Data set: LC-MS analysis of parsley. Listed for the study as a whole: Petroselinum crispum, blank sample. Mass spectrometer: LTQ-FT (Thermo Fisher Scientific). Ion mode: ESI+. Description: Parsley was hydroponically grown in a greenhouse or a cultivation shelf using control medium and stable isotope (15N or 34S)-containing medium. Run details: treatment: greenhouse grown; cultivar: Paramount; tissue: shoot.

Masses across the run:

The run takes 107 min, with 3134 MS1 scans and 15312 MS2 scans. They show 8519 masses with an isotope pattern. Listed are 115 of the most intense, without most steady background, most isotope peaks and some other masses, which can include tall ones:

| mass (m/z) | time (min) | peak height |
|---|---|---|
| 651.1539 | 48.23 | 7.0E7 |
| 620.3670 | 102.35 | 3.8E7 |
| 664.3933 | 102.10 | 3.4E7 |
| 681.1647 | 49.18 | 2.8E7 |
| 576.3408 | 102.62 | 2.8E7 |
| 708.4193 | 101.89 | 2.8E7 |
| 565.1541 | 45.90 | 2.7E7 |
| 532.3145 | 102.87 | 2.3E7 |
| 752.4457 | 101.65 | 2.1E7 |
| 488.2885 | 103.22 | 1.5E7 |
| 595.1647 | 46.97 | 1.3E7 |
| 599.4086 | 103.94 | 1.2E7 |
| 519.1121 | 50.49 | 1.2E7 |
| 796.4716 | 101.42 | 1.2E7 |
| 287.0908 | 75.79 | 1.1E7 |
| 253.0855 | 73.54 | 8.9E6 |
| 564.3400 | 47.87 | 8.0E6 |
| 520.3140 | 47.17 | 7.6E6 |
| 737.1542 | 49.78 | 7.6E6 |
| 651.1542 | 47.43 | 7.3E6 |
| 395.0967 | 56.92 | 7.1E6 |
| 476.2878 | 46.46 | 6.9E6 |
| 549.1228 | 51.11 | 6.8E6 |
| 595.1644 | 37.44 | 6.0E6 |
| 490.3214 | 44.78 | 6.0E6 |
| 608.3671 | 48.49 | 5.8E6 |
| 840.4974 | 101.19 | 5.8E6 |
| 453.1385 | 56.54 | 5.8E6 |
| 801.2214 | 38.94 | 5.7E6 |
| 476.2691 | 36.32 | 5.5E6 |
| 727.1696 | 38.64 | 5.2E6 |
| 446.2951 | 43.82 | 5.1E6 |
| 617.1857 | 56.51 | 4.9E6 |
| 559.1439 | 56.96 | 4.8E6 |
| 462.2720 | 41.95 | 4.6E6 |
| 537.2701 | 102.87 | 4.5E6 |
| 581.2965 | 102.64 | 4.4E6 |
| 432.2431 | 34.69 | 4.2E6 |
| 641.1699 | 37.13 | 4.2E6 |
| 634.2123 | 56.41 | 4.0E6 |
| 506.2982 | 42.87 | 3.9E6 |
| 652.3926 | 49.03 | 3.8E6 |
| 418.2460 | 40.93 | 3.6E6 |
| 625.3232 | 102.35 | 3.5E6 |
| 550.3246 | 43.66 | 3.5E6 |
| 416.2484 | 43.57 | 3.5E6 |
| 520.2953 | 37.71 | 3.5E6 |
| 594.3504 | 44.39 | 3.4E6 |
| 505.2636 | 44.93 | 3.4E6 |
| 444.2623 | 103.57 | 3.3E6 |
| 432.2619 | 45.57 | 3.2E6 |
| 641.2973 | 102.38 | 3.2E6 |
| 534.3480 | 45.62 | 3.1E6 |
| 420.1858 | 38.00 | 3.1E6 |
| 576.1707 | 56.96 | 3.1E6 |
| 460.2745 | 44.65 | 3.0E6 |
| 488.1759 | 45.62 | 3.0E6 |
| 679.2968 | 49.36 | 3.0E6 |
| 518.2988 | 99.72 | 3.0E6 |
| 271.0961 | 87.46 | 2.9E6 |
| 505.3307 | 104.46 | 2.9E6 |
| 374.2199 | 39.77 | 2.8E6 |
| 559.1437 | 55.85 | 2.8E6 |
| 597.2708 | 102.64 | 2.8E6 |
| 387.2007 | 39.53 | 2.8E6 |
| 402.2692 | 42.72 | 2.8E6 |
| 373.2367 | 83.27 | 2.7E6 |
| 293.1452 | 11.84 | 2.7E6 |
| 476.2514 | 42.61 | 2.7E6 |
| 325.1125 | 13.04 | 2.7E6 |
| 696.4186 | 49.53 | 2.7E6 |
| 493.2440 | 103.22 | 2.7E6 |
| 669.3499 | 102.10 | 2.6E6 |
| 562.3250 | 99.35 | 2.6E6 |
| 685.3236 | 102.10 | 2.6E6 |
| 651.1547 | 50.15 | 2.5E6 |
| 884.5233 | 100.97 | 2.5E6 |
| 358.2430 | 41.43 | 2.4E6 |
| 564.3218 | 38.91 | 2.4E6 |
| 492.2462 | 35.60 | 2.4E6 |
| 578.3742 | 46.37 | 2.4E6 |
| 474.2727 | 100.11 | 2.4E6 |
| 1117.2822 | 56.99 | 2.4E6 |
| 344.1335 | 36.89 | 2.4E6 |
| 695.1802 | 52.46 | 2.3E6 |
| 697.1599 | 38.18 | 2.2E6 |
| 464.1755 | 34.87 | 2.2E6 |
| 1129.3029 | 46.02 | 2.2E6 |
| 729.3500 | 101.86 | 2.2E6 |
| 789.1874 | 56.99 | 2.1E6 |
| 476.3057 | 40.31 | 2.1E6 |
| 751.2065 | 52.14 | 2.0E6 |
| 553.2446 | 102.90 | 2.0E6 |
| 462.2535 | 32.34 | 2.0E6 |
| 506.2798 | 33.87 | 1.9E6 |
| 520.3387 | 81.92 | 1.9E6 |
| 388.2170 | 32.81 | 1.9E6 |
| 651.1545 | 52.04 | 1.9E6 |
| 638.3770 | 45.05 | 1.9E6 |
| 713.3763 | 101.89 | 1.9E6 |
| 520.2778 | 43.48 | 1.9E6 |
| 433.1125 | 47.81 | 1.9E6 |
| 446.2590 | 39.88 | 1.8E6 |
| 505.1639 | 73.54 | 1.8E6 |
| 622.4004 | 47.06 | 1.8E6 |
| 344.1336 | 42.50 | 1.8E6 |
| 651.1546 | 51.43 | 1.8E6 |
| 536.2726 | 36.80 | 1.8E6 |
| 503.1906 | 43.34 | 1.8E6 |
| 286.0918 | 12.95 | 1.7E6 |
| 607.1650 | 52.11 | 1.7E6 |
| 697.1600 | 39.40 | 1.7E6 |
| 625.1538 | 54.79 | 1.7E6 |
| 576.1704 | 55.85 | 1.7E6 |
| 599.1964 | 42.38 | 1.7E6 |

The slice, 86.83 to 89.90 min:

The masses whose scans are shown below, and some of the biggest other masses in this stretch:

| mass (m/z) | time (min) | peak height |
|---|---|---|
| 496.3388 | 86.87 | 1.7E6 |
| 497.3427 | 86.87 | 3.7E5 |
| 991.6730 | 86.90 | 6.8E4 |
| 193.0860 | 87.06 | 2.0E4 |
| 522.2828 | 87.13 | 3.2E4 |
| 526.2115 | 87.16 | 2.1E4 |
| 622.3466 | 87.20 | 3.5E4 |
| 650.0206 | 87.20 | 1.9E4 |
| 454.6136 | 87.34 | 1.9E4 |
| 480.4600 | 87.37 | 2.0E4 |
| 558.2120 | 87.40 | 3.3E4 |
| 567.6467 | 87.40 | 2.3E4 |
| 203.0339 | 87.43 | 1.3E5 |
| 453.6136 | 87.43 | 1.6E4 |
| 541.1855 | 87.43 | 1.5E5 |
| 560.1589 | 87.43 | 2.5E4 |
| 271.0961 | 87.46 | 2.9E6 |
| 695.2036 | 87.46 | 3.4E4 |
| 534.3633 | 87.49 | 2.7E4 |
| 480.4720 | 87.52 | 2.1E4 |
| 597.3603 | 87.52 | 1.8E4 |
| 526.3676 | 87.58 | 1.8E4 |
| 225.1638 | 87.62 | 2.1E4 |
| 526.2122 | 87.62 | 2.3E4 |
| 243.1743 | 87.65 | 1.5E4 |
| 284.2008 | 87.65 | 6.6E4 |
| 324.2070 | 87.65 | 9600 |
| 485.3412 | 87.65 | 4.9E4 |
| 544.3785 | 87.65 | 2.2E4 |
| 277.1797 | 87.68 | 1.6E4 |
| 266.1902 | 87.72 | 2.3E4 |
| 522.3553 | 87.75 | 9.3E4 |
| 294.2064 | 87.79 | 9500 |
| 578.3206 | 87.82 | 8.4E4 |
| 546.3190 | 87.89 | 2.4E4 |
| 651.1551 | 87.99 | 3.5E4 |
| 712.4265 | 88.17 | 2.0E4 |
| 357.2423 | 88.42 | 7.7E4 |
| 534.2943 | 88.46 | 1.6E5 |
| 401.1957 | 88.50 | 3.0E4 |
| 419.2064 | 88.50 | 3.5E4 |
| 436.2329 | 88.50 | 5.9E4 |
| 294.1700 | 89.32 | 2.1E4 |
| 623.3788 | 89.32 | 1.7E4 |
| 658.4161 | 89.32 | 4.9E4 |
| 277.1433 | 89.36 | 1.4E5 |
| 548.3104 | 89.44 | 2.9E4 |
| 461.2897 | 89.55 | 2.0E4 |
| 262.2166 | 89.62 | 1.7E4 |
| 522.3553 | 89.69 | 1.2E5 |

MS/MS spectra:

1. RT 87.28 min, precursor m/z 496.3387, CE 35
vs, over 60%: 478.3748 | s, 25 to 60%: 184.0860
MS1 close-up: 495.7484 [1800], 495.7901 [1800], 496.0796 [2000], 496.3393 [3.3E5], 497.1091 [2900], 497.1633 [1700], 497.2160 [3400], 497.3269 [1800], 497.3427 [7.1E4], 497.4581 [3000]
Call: Ion formula probably C24H51NO7P+. This scan alone may not settle the call. Some main peaks are unassigned, so the spectrum may be mixed.

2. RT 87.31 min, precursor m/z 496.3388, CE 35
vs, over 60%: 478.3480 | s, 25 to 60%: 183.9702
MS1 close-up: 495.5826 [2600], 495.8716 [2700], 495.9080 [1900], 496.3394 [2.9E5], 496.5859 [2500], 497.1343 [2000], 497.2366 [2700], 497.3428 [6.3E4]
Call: Ion formula probably C24H51NO7P+. This scan alone may not settle the call. Some main peaks are unassigned, so the spectrum may be mixed.

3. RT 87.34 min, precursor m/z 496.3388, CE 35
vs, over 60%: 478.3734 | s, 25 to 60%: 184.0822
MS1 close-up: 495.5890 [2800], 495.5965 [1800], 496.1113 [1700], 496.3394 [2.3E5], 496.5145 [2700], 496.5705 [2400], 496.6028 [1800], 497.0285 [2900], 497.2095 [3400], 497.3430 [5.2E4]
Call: Ion formula probably C24H51NO7P+. This scan alone may not settle the call. Some main peaks are unassigned, so the spectrum may be mixed.

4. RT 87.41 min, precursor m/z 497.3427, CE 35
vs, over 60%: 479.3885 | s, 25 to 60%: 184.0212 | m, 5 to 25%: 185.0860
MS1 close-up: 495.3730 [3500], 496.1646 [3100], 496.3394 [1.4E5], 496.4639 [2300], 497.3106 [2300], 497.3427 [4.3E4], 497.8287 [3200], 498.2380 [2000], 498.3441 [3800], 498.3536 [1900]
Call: Ion formula probably C24H51NO7P+. What was isolated is the M+1 isotope of that ion.

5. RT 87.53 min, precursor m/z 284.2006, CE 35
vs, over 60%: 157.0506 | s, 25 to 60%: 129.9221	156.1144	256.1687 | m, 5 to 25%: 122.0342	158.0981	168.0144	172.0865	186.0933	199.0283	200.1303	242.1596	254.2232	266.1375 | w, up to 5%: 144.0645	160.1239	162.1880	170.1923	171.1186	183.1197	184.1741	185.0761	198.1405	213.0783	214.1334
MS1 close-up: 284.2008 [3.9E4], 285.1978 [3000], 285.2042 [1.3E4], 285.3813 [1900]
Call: Mass differences fit C2H4 to 256.1687. Formula: undetermined. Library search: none.

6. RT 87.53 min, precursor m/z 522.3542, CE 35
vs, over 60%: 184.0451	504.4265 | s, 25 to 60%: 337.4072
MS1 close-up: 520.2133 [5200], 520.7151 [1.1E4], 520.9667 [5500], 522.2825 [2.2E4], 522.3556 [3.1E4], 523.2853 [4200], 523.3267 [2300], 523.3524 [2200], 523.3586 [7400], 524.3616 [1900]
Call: Ion formula probably C26H53NO7P+.

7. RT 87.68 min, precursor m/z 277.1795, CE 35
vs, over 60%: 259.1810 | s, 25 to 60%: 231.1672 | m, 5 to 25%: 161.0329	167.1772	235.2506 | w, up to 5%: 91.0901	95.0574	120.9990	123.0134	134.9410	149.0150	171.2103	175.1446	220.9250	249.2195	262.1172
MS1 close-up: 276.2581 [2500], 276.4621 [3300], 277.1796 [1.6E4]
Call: Ion formula probably C17H25O3+. This ion alone may not settle the call. Some main peaks are unassigned, so the spectrum may be mixed.

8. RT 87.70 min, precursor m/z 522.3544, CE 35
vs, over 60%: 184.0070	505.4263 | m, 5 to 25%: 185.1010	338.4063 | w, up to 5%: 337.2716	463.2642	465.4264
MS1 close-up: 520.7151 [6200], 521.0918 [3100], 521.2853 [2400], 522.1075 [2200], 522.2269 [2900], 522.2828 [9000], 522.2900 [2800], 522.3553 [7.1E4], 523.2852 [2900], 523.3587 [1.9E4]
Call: Ion formula probably C26H53NO7P+. This scan alone may not settle the call. Some main peaks are unassigned, so the spectrum may be mixed.

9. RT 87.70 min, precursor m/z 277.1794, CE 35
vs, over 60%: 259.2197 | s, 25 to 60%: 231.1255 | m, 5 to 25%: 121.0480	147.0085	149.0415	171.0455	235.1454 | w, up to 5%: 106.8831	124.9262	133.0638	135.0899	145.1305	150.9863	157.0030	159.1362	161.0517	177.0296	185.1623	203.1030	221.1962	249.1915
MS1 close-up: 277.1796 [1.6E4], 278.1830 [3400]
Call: Ion formula probably C17H25O3+. This ion alone may not settle the call. Some main peaks are unassigned, so the spectrum may be mixed.

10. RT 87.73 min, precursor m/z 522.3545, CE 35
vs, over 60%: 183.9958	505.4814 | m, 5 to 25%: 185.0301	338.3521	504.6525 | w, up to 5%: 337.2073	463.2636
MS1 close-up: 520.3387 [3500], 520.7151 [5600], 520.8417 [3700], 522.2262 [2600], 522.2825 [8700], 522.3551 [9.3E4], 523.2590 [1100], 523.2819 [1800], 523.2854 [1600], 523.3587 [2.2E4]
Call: Ion formula probably C26H53NO7P+. This scan alone may not settle the call.

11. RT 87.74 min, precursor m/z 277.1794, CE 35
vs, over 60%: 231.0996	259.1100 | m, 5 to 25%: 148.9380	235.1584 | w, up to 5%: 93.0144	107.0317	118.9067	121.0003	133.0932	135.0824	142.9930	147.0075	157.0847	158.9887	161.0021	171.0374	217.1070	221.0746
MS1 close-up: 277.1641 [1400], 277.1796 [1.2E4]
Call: Ion formula probably C17H25O3+. This ion alone may not settle the call. Some main peaks are unassigned, so the spectrum may be mixed.

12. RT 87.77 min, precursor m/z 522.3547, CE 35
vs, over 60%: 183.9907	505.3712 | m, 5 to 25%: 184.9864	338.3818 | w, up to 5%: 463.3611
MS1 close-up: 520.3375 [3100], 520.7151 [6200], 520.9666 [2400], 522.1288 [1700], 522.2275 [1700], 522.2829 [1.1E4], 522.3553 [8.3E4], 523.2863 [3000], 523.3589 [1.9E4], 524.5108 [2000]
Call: Ion formula probably C26H53NO7P+. This scan alone may not settle the call.

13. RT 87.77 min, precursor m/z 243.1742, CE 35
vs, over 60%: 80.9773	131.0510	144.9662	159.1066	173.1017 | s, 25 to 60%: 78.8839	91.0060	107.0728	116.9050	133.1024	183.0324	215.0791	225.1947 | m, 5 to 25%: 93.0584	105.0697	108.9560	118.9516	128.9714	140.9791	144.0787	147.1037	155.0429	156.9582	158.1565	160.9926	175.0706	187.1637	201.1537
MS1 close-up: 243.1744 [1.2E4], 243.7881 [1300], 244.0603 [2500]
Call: Formula: undetermined. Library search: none.

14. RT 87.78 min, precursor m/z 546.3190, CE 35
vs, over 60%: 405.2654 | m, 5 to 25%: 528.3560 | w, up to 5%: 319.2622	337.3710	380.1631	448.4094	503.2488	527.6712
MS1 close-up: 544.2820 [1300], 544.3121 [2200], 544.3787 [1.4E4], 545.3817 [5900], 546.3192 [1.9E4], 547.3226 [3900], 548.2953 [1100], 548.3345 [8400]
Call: Ion formula probably C27H49NO8P+. Estimated probability 0.73. Likely class: Glycerophospholipids. This scan alone may not settle the call.

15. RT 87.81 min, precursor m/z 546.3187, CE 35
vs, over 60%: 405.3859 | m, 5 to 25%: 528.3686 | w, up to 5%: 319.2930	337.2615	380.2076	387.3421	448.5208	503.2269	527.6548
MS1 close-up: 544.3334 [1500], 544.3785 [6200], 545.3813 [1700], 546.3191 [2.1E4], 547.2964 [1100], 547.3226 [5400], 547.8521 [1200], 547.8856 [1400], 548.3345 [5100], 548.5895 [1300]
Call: Ion formula probably C27H49NO8P+. This scan alone may not settle the call. Some main peaks are unassigned, so the spectrum may be mixed.

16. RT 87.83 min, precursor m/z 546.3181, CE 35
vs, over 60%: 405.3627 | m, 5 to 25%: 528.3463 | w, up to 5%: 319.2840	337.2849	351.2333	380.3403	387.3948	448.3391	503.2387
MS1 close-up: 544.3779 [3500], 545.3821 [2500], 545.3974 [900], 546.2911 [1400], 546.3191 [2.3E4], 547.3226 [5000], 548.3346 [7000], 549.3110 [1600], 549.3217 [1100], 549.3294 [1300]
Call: Ion formula probably C27H49NO8P+. This scan alone may not settle the call.

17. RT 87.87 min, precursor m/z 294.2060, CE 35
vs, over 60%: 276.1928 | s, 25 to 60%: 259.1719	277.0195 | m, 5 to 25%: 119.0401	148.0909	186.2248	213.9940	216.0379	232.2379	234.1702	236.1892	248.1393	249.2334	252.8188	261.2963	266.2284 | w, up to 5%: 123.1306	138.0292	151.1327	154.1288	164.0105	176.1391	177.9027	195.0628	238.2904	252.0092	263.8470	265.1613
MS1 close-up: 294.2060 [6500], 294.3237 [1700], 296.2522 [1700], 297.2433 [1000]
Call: Ion formula probably C17H28NO3+.

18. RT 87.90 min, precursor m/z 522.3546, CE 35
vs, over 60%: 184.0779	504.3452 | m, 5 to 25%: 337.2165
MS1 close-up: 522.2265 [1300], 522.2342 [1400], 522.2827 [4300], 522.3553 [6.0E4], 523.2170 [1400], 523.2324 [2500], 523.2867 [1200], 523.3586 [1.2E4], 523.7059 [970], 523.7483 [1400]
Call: Mass differences fit H2O to 504.3452. The ion is C26H53NO7P+. Some main peaks are unassigned, so the spectrum may be mixed.

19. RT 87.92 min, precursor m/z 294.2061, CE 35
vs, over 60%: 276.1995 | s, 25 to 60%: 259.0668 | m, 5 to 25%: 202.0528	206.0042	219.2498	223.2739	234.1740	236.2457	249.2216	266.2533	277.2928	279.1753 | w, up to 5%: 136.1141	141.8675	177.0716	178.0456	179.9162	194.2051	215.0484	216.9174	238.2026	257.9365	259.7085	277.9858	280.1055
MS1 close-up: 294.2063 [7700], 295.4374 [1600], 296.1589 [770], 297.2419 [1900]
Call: Ion formula probably C17H28NO3+.

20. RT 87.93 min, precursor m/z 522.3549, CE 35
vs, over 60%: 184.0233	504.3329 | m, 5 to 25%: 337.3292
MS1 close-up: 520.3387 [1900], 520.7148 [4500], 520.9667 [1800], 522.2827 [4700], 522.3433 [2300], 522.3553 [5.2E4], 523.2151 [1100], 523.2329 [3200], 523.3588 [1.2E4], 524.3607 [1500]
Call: Ion formula probably C26H53NO7P+.

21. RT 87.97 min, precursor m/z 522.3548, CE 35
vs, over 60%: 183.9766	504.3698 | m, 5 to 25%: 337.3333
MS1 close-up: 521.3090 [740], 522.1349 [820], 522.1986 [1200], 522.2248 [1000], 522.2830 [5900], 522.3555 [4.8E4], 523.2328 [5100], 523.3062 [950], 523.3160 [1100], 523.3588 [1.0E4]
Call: The ion is C26H53NO7P+. Estimated probability 0.98. Likely class: Glycerophospholipids. This scan alone may not settle the call.

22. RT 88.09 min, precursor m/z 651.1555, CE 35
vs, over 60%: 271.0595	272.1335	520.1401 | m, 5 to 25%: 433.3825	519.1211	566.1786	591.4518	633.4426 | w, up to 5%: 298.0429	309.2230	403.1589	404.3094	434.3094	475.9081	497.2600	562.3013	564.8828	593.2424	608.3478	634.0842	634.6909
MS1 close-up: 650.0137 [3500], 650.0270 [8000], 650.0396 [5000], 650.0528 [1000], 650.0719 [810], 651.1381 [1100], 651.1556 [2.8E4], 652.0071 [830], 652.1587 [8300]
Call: Ion formula probably C29H31O17+.

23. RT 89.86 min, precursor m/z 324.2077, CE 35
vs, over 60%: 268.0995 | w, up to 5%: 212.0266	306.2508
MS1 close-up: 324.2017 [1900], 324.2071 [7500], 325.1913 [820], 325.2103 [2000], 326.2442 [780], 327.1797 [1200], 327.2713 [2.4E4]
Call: Ion formula probably C20H26N3O+. This scan alone may not settle the call. Some main peaks are unassigned, so the spectrum may be mixed.

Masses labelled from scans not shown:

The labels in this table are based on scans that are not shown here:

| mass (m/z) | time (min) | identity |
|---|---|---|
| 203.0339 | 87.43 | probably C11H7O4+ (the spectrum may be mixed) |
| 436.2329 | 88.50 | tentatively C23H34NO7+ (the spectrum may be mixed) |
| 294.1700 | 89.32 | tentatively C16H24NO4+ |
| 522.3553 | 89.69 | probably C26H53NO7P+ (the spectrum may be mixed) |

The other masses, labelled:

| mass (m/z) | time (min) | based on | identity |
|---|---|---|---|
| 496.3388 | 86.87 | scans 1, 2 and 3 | tentatively C24H51NO7P+ (the spectrum may be mixed) |
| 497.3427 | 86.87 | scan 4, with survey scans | probably an isotope peak of 496.3388 |
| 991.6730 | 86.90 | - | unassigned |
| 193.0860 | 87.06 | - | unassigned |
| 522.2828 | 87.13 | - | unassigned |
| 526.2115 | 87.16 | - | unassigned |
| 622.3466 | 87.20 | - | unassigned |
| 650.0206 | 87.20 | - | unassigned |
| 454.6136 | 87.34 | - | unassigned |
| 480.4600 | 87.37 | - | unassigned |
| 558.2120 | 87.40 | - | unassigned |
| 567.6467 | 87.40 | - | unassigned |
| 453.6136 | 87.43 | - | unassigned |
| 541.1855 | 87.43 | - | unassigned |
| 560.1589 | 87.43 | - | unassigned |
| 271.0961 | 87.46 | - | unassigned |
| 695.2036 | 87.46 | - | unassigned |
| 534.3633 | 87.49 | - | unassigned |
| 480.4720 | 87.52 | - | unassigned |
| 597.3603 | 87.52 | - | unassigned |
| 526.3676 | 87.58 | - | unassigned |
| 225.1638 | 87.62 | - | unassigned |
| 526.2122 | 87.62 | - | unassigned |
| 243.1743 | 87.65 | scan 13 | unassigned |
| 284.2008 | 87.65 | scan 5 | unassigned |
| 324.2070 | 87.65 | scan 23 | tentatively C20H26N3O+ (the spectrum may be mixed) |
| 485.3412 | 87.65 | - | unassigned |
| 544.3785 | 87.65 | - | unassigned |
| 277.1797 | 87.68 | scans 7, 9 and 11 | tentatively C17H25O3+ (the spectrum may be mixed) |
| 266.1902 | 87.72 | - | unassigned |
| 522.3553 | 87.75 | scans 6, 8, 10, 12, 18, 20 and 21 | tentatively C26H53NO7P+ |
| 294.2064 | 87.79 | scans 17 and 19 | tentatively C17H28NO3+ |
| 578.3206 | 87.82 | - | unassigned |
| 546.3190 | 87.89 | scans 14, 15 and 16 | tentatively C27H49NO8P+ |
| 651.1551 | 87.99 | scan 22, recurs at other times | tentatively C29H31O17+ (perhaps background, or a peak's tail) |
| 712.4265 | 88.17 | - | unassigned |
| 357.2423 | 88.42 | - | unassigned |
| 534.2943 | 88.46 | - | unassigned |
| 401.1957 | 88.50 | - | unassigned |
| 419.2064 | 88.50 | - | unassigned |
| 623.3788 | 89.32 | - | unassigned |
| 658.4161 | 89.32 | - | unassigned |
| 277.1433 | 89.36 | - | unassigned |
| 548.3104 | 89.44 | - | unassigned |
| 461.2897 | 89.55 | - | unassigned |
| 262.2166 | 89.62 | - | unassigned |